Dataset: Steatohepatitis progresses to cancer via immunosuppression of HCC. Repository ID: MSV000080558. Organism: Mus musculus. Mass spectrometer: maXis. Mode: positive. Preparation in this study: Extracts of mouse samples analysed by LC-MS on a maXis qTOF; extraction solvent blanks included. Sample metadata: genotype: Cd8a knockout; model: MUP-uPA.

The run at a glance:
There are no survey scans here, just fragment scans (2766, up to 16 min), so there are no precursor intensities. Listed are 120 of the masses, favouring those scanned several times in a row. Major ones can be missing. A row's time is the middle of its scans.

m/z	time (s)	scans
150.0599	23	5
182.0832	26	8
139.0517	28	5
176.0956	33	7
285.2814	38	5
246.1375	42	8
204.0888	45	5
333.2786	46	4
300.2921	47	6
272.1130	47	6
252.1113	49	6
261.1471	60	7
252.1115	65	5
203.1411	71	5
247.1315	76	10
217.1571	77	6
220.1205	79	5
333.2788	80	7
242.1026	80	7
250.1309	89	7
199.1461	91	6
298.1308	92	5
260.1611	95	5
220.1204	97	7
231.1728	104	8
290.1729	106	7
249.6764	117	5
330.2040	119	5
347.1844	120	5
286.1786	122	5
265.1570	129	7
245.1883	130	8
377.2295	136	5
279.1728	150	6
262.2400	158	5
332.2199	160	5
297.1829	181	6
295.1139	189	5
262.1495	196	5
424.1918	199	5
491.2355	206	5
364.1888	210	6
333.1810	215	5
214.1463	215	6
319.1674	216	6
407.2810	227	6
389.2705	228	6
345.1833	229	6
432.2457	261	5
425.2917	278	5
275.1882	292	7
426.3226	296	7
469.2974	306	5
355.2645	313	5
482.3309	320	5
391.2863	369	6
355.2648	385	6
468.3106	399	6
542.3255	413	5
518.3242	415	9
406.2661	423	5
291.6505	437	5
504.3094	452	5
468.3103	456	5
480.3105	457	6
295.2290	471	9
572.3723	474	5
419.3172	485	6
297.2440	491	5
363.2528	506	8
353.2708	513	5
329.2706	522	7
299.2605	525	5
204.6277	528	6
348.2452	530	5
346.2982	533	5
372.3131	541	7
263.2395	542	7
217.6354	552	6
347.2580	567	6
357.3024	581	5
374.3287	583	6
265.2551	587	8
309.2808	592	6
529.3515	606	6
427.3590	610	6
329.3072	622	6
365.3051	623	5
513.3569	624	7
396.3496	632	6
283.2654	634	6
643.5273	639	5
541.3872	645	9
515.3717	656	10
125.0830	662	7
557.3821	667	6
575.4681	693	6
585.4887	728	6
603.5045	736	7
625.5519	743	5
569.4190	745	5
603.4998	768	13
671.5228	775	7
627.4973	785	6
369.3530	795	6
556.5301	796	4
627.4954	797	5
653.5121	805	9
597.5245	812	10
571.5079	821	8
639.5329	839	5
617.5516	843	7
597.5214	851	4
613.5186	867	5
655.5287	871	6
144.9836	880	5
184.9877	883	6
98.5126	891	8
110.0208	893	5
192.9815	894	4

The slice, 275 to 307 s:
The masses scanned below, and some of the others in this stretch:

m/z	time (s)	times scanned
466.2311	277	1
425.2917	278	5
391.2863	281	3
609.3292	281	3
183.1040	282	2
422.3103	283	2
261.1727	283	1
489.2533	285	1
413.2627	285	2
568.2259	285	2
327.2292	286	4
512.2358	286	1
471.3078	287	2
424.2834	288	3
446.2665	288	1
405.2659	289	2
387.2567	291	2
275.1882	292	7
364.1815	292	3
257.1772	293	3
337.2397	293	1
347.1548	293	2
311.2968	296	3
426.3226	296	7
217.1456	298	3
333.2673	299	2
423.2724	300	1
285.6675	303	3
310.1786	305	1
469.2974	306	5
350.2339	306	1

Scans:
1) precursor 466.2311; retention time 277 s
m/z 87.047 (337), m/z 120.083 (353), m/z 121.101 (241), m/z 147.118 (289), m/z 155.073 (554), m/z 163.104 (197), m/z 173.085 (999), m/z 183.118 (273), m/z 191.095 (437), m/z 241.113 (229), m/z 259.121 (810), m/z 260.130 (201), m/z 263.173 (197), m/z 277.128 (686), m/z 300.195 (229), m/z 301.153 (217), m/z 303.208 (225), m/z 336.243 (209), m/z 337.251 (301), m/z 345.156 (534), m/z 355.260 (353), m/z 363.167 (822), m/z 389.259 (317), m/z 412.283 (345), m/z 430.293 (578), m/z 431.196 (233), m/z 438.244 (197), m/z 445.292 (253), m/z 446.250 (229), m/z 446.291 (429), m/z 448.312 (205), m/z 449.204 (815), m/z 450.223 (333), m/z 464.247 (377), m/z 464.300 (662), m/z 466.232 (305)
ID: Ion formula probably C20H36NO11+. Estimated probability 0.58.
Peak formulas, by exact mass:
- 87.047 = C4H7O2+
- 121.101 = C9H13+
- 147.118 = C11H15+
- 155.073 = C8H11O3+
- 183.118 = C14H15+
- 259.121 = C12H19O6+
- 277.128 = C12H21O7+
- 301.153 = C11H25O9+
- 336.243 = C16H34NO6+
- 345.156 = C16H25O8+
- 363.167 = C16H27O9+
- 431.196 = C20H31O10+
- 449.204 = C20H33O11+
- 466.232 = C20H36NO11+ precursor

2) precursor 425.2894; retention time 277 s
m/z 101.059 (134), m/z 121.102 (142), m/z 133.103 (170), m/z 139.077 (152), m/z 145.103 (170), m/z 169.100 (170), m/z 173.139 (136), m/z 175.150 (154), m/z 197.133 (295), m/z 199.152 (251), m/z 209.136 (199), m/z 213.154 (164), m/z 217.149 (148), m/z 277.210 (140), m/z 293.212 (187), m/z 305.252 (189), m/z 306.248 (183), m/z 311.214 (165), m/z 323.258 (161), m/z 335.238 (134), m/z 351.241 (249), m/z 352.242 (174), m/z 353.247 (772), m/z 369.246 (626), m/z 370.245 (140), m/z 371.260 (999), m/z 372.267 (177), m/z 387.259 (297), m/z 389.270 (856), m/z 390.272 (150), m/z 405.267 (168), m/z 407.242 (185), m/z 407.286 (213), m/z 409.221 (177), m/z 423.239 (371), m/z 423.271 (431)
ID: Ion formula probably C24H41O6+. Estimated probability 0.80.
Peak formulas, by exact mass:
- 101.059 = C5H9O2+
- 121.102 = C9H13+
- 133.103 = C10H13+
- 139.077 = C8H11O2+
- 145.103 = C11H13+
- 175.150 = C13H19+
- 197.133 = C15H17+
- 209.136 = C16H17+
- 293.212 = C18H29O3+
- 305.252 = C20H33O2+
- 323.258 = C20H35O3+
- 335.238 = C24H31O+
- 353.247 = C24H33O2+
- 371.260 = C24H35O3+
- 389.270 = C24H37O4+
- 407.286 = C24H39O5+

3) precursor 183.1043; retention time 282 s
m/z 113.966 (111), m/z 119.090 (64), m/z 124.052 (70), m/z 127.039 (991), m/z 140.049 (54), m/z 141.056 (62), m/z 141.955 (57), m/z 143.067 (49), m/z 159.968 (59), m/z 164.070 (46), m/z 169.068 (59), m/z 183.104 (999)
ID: C10H15O3+; most likely C10H14O3 as [M+H]+. No structure assigned. A better scan would help confirm this. Estimated probability 0.91.
Peak formulas, by exact mass:
- 127.039 = C6H7O3+
- 141.056 = C7H9O3+
- 183.104 = C10H15O3+ precursor

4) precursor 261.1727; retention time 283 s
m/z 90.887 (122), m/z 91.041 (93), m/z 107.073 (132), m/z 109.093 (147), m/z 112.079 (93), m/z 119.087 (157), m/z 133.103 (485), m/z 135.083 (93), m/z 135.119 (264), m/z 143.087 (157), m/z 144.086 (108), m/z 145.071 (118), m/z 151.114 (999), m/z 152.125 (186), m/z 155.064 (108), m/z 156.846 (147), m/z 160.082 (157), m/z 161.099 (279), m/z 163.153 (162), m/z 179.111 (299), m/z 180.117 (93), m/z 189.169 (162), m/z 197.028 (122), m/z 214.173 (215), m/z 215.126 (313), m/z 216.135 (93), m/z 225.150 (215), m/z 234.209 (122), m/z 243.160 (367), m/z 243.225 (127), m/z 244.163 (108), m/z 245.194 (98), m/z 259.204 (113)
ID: Tentative formulas, best first: C13H25O5+, score 0.55; C14H21N4O+, score 0.15. The first would be C13H24O5 as [M+H]+. If C13H25O5+: peaks explained: 243.160 C13H23O4+, 225.150 C13H21O3+, 161.099 C11H13O+, 151.114 C10H15O+, 143.087 C11H11+, 135.119 C10H15+, 135.083 C9H11O+, 133.103 C10H13+, 119.087 C9H11+, 91.041 C3H7O3+.

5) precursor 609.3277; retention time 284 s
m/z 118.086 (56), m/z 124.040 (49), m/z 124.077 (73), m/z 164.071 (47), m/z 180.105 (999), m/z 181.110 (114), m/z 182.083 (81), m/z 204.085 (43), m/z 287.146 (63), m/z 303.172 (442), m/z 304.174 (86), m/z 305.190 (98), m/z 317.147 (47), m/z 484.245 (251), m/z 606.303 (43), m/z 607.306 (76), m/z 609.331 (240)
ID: C33H45N4O7+; most likely C33H44N4O7 as [M+H]+. No structure assigned. Estimated probability 0.83.
Peak formulas, by exact mass:
- 118.086 = C5H12NO2+
- 124.040 = C6H6NO2+
- 124.077 = C7H10NO+
- 164.071 = C9H10NO2+
- 180.105 = C10H14NO2+
- 182.083 = C9H12NO3+
- 287.146 = C21H19O+
- 317.147 = C12H21N4O6+
- 484.245 = C26H34N3O6+
- 609.331 = C33H45N4O7+ precursor

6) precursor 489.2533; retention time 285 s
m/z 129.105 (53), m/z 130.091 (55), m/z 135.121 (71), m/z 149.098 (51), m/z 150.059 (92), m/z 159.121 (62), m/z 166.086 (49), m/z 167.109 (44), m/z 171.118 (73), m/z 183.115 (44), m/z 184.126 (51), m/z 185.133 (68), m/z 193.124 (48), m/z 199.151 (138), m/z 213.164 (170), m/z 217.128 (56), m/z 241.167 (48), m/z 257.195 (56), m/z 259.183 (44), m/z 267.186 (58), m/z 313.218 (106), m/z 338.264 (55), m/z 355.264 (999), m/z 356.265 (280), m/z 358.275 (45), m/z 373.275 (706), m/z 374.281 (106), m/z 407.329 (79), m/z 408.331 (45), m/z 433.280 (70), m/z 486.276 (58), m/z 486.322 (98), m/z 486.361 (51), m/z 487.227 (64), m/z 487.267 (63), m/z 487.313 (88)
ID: C24H41O8S+; most likely C24H40O8S as [M+H]+. No structure assigned.

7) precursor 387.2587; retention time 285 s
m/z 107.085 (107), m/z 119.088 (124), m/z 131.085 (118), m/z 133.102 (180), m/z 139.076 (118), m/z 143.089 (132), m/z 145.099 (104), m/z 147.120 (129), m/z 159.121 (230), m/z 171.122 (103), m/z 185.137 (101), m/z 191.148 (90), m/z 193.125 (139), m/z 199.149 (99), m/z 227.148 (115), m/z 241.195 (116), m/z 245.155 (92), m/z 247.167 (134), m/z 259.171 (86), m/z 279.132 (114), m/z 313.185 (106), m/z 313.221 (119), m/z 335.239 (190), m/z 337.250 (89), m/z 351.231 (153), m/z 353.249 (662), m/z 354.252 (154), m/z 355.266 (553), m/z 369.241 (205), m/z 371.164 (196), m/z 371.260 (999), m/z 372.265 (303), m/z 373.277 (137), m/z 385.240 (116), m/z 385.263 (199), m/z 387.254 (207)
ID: Ion formula probably C24H35O4+. A better scan would help confirm this.

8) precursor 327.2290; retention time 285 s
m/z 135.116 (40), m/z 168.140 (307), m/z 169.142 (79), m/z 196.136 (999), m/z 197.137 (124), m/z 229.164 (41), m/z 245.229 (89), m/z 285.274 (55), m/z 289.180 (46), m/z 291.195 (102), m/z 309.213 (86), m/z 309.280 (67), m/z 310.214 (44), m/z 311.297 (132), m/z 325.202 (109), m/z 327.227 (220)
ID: Ion formula probably C17H31N2O4+. Estimated probability 0.58.
Peak formulas, by exact mass:
- 135.116 = C10H15+
- 168.140 = C10H18NO+
- 196.136 = C11H18NO2+
- 327.227 = C17H31N2O4+ precursor

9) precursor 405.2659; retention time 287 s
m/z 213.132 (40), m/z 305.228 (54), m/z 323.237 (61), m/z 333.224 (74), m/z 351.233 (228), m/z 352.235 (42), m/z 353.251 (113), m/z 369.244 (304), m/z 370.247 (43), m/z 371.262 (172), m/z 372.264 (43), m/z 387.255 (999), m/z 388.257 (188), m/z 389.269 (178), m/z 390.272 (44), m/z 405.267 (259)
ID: [M+H]+ of C24H36O5. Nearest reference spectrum 3a-7,12-diketo-cholanic-acid, CC(CCC(=O)O)C1CCC2C3C(=O)CC4CC(O)CCC4(C)C3CC(=O)C12C; the fit is partial, so an isomer is as likely. The isomer CC(CCC(=O)O)C1CCC2C3C(=O)C(=O)C4CC(O)CCC4(C)C3CCC12C fits about as well.
Peak formulas, by exact mass:
- 323.237 = C23H31O+
- 351.233 = C24H31O2+
- 369.244 = C24H33O3+
- 387.255 = C24H35O4+
- 405.267 = C24H37O5+ precursor

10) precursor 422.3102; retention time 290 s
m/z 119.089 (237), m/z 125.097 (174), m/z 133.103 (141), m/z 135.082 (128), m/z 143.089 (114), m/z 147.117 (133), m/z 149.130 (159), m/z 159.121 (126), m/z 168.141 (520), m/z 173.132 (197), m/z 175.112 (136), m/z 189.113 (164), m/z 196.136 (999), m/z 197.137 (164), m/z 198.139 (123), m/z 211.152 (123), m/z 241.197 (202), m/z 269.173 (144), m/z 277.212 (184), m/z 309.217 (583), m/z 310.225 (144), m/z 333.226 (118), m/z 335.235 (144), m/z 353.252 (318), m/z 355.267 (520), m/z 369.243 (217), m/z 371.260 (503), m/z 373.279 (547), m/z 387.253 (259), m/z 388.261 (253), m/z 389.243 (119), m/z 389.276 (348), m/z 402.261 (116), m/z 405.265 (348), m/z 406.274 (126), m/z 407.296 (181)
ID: By mass alone: 168.141 C10H18NO+. Tentative formulas, best first: C25H44NO2S+, score 0.23.

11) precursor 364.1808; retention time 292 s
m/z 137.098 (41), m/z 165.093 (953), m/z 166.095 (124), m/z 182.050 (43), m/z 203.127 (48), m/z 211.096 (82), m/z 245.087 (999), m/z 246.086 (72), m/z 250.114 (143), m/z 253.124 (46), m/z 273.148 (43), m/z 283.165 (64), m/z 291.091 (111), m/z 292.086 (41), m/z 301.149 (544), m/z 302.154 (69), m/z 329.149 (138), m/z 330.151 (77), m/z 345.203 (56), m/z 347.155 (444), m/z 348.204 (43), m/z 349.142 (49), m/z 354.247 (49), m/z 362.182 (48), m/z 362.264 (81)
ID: C16H30NO6S+; most likely C16H26O6S as [M+NH4]+. No structure assigned. Estimated probability 0.88.
Peak formulas, by exact mass:
- 137.098 = C9H13O+
- 165.093 = C10H13O2+
- 182.050 = C5H12NO4S+
- 211.096 = C11H15O4+
- 245.087 = C11H17O4S+
- 250.114 = C10H20NO4S+
- 291.091 = C12H19O6S+
- 292.086 = C11H18NO6S+
- 301.149 = C15H25O4S+
- 347.155 = C16H27O6S+

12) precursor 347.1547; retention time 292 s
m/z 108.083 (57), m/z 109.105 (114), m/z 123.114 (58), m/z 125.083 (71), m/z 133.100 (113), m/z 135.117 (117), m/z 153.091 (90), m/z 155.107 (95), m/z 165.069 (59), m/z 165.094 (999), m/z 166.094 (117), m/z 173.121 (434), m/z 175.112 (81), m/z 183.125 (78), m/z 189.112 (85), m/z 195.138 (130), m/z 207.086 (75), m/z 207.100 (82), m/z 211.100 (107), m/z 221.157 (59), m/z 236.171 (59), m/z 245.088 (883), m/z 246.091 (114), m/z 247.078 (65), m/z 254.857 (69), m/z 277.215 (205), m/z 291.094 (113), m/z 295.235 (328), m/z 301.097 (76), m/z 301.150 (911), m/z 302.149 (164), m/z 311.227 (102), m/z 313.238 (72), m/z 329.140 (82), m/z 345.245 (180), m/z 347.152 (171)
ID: Elutes with scan 11, and the two masses fit one molecule, C16H26O6S, as [M+NH4]+ there and [M+H]+ here. The ion is then C16H27O6S+.
Peak formulas, by exact mass:
- 133.100 = C10H13+
- 135.117 = C10H15+
- 153.091 = C9H13O2+
- 155.107 = C9H15O2+
- 175.112 = C12H15O+
- 189.112 = C9H17O4+
- 195.138 = C12H19O2+
- 207.086 = C8H15O6+
- 245.088 = C11H17O4S+
- 247.078 = C14H15O2S+
- 291.094 = C12H19O6S+
- 301.150 = C15H25O4S+
- 347.152 = C16H27O6S+ precursor

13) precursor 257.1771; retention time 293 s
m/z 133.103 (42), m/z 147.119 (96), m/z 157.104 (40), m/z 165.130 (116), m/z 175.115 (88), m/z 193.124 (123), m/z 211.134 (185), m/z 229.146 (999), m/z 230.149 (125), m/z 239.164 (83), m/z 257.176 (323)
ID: Precursor loses C2H4 to 229.146, C2H6O to 211.134. Tentative formulas, best first: C14H25O4+, score 0.89. The first would be C14H24O4 as [M+H]+. If C14H25O4+: peaks explained: 239.164 C14H23O3+, 229.146 C12H21O4+, 211.134 C12H19O3+, 193.124 C12H17O2+, 175.115 C12H15O+, 165.130 C11H17O+, 157.104 C12H13+, 147.119 C11H15+, 133.103 C10H13+.

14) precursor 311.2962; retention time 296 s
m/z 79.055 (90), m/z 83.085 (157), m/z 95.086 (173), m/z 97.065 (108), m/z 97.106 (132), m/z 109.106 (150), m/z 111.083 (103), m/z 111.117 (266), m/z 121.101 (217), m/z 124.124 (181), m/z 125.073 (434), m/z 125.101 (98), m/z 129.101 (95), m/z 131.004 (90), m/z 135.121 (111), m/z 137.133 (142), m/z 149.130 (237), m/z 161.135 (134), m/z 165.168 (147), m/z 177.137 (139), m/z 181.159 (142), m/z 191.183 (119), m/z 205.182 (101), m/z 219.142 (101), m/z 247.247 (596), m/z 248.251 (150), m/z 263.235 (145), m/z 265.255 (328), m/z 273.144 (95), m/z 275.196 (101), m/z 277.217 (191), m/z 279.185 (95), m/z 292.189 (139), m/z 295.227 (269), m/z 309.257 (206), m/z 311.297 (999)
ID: Precursor loses C2H6O to 265.255. By mass alone: 111.117 C8H15+, 111.083 C7H11O+, 83.085 C6H11+.

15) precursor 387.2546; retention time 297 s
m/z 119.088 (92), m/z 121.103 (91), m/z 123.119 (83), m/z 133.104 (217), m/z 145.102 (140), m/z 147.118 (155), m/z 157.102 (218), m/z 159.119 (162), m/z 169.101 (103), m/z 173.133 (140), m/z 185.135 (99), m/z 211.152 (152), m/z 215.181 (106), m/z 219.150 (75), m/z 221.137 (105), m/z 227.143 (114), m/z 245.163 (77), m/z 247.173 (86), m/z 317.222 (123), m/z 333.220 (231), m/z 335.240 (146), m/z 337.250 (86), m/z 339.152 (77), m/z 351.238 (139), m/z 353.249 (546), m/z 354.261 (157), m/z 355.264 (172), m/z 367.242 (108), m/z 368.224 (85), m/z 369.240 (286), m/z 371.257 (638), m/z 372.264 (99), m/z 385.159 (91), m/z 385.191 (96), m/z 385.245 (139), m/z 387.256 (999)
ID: Appears at about the same time as scan 9, and the two masses fit one molecule, C24H36O5, as [M+H]+ there and [M+H-H2O]+ here. The ion is then C24H35O4+.

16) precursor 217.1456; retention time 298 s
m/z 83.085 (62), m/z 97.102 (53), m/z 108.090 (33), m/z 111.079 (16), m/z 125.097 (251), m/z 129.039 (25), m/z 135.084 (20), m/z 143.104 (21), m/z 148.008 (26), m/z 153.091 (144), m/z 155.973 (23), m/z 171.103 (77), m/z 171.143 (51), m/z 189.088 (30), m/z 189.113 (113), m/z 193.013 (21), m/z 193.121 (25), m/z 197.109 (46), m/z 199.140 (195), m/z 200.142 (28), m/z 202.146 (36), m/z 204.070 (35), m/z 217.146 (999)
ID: [M+H]+ of C11H20O4; best candidate, uncertain: azelaic acid monoethyl ester, CCOC(=O)CCCCCCCC(=O)O. Estimated probability 0.52.
Chance of each structure for C11H20O4 [M+H]+:
- azelaic acid monoethyl ester, CCOC(=O)CCCCCCCC(=O)O: 0.52
- Undecanedioic acid, O=C(O)CCCCCCCCCC(=O)O: 0.03
- other: 0.45
Peak formulas, by exact mass:
- 83.085 = C6H11+
- 97.102 = C7H13+
- 125.097 = C8H13O+
- 153.091 = C9H13O2+
- 171.103 = C9H15O3+
- 189.113 = C9H17O4+
- 217.146 = C11H21O4+ precursor

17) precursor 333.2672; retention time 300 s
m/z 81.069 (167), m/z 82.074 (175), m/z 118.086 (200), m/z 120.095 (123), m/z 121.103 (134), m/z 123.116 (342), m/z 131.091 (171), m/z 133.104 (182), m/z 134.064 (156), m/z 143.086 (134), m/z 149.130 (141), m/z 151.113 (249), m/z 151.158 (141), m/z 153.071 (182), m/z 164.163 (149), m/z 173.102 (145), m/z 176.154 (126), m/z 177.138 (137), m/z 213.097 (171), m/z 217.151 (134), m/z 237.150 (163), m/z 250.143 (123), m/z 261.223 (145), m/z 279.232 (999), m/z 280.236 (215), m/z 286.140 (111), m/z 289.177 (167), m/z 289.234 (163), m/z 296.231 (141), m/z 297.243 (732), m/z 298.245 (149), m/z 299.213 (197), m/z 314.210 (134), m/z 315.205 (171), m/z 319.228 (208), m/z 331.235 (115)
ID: Ion formula C18H37O5+; adduct and structure open. A better scan would help confirm this. Some main peaks are unassigned, so the spectrum may be mixed.

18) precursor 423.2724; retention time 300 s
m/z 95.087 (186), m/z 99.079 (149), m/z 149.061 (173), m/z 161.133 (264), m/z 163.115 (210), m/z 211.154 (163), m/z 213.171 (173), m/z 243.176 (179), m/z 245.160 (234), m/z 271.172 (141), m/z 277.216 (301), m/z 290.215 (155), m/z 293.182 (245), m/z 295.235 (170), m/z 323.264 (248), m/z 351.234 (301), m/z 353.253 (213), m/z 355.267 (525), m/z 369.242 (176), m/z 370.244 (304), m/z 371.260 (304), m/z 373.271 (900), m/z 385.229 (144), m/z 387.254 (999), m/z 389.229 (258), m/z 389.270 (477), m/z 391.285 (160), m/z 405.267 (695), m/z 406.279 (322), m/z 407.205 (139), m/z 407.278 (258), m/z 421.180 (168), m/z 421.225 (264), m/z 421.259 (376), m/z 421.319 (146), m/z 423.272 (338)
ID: Ion formula probably C24H39O6+. A better scan would help confirm this.

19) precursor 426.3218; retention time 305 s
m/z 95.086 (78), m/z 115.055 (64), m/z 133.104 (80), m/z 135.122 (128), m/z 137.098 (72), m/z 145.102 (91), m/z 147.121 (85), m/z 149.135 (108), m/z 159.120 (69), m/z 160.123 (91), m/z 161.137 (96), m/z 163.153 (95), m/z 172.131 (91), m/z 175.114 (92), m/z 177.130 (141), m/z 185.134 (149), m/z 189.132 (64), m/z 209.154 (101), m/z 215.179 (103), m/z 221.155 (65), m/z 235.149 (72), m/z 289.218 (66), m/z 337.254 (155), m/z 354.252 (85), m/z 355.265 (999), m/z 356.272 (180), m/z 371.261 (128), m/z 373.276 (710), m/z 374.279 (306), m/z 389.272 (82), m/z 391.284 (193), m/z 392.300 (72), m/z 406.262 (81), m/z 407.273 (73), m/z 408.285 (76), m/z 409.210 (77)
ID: C24H44NO5+; most likely C24H40O5 as [M+NH4]+. No structure assigned. Estimated probability 0.89.
Chance of each structure for C24H40O5 [M+NH4]+:
- Muricholic acid, CC(CCC(=O)O)C1CCC2C3C(O)C(O)C4CC(O)CCC4(C)C3CCC12C: 0.26
- CC(CCC(=O)O)C1CC2C3C(O)CC4CC(O)CCC4(C)C3CC(O)C2(C)C1: 0.06
- 1,3,12-Trihydroxycholan-24-oic acid, CC(CCC(=O)O)C1CCC2C3CCC4CC(O)CC(O)C4(C)C3CC(O)C12C: 0.04
- 1beta,3alpha,7alpha-Trihydroxy-5beta-cholan-24-oic Acid, CC(CCC(=O)O)C1CCC2C3C(O)CC4CC(O)CC(O)C4(C)C3CCC12C: 0.04
- cholic acid, CC(CCC(=O)O)C1CCC2C3C(O)CC4CC(O)CCC4(C)C3CC(O)C12C: 0.03
- other: 0.57
Peak formulas, by exact mass:
- 95.086 = C7H11+
- 115.055 = C9H7+
- 137.098 = C9H13O+
- 145.102 = C11H13+
- 149.135 = C11H17+
- 175.114 = C12H15O+
- 177.130 = C12H17O+
- 185.134 = C14H17+
- 209.154 = C13H21O2+
- 215.179 = C16H23+
- 221.155 = C14H21O2+
- 337.254 = C24H33O+
- 355.265 = C24H35O2+
- 373.276 = C24H37O3+
- 391.284 = C24H39O4+

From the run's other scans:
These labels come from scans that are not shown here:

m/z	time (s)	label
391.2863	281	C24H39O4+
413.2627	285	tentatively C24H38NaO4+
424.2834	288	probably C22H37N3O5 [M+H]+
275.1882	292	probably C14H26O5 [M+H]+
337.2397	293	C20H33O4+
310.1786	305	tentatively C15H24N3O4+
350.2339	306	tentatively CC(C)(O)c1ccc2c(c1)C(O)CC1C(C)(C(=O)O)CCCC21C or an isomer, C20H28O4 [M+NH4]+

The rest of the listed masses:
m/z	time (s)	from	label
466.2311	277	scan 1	tentatively C20H36NO11+
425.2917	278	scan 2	tentatively C24H41O6+
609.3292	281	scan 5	probably C33H44N4O7 [M+H]+
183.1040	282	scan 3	probably C10H14O3 [M+H]+
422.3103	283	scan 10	no label
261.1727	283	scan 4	no label
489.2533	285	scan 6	probably C24H40O8S [M+H]+
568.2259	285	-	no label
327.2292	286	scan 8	tentatively C17H31N2O4+
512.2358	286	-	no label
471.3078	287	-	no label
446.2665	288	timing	probably [M+Na]+ of the molecule that gives 424.2834 (C22H37N3O5)
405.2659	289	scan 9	tentatively 3a-7,12-diketo-cholanic-acid or an isomer, C24H36O5 [M+H]+
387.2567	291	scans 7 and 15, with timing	probably [M+H-H2O]+ of the molecule that gives 405.2659 (tentatively 3a-7,12-diketo-cholanic-acid or an isomer)
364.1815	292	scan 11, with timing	probably [M+NH4]+ of the molecule that gives 347.1548 (C16H26O6S)
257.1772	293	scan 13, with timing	probably [M+H-H2O]+ of the molecule that gives 275.1882 (C14H26O5)
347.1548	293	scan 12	probably C16H26O6S [M+H]+
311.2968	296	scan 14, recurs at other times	no label (perhaps background, or a peak's tail)
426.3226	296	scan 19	probably C24H40O5 [M+NH4]+
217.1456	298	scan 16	tentatively azelaic acid monoethyl ester, C11H20O4 [M+H]+
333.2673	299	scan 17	probably C18H37O5+ (the spectrum may be mixed)
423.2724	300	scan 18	tentatively C24H39O6+
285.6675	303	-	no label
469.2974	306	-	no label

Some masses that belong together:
- At 288 s, 2 masses probably come from one molecule, C22H37N3O5: 424.2834 [M+H]+ and 446.2665 [M+Na]+.
- At 289 s, 2 masses probably come from one molecule, tentatively 3a-7,12-diketo-cholanic-acid or an isomer (C24H36O5): 405.2659 [M+H]+ and 387.2567 [M+H-H2O]+.
- At 292 s, 2 masses probably come from one molecule, C14H26O5: 275.1882 [M+H]+ and 257.1772 [M+H-H2O]+.
- At 293 s, 2 masses probably come from one molecule, C16H26O6S: 347.1548 [M+H]+ and 364.1815 [M+NH4]+.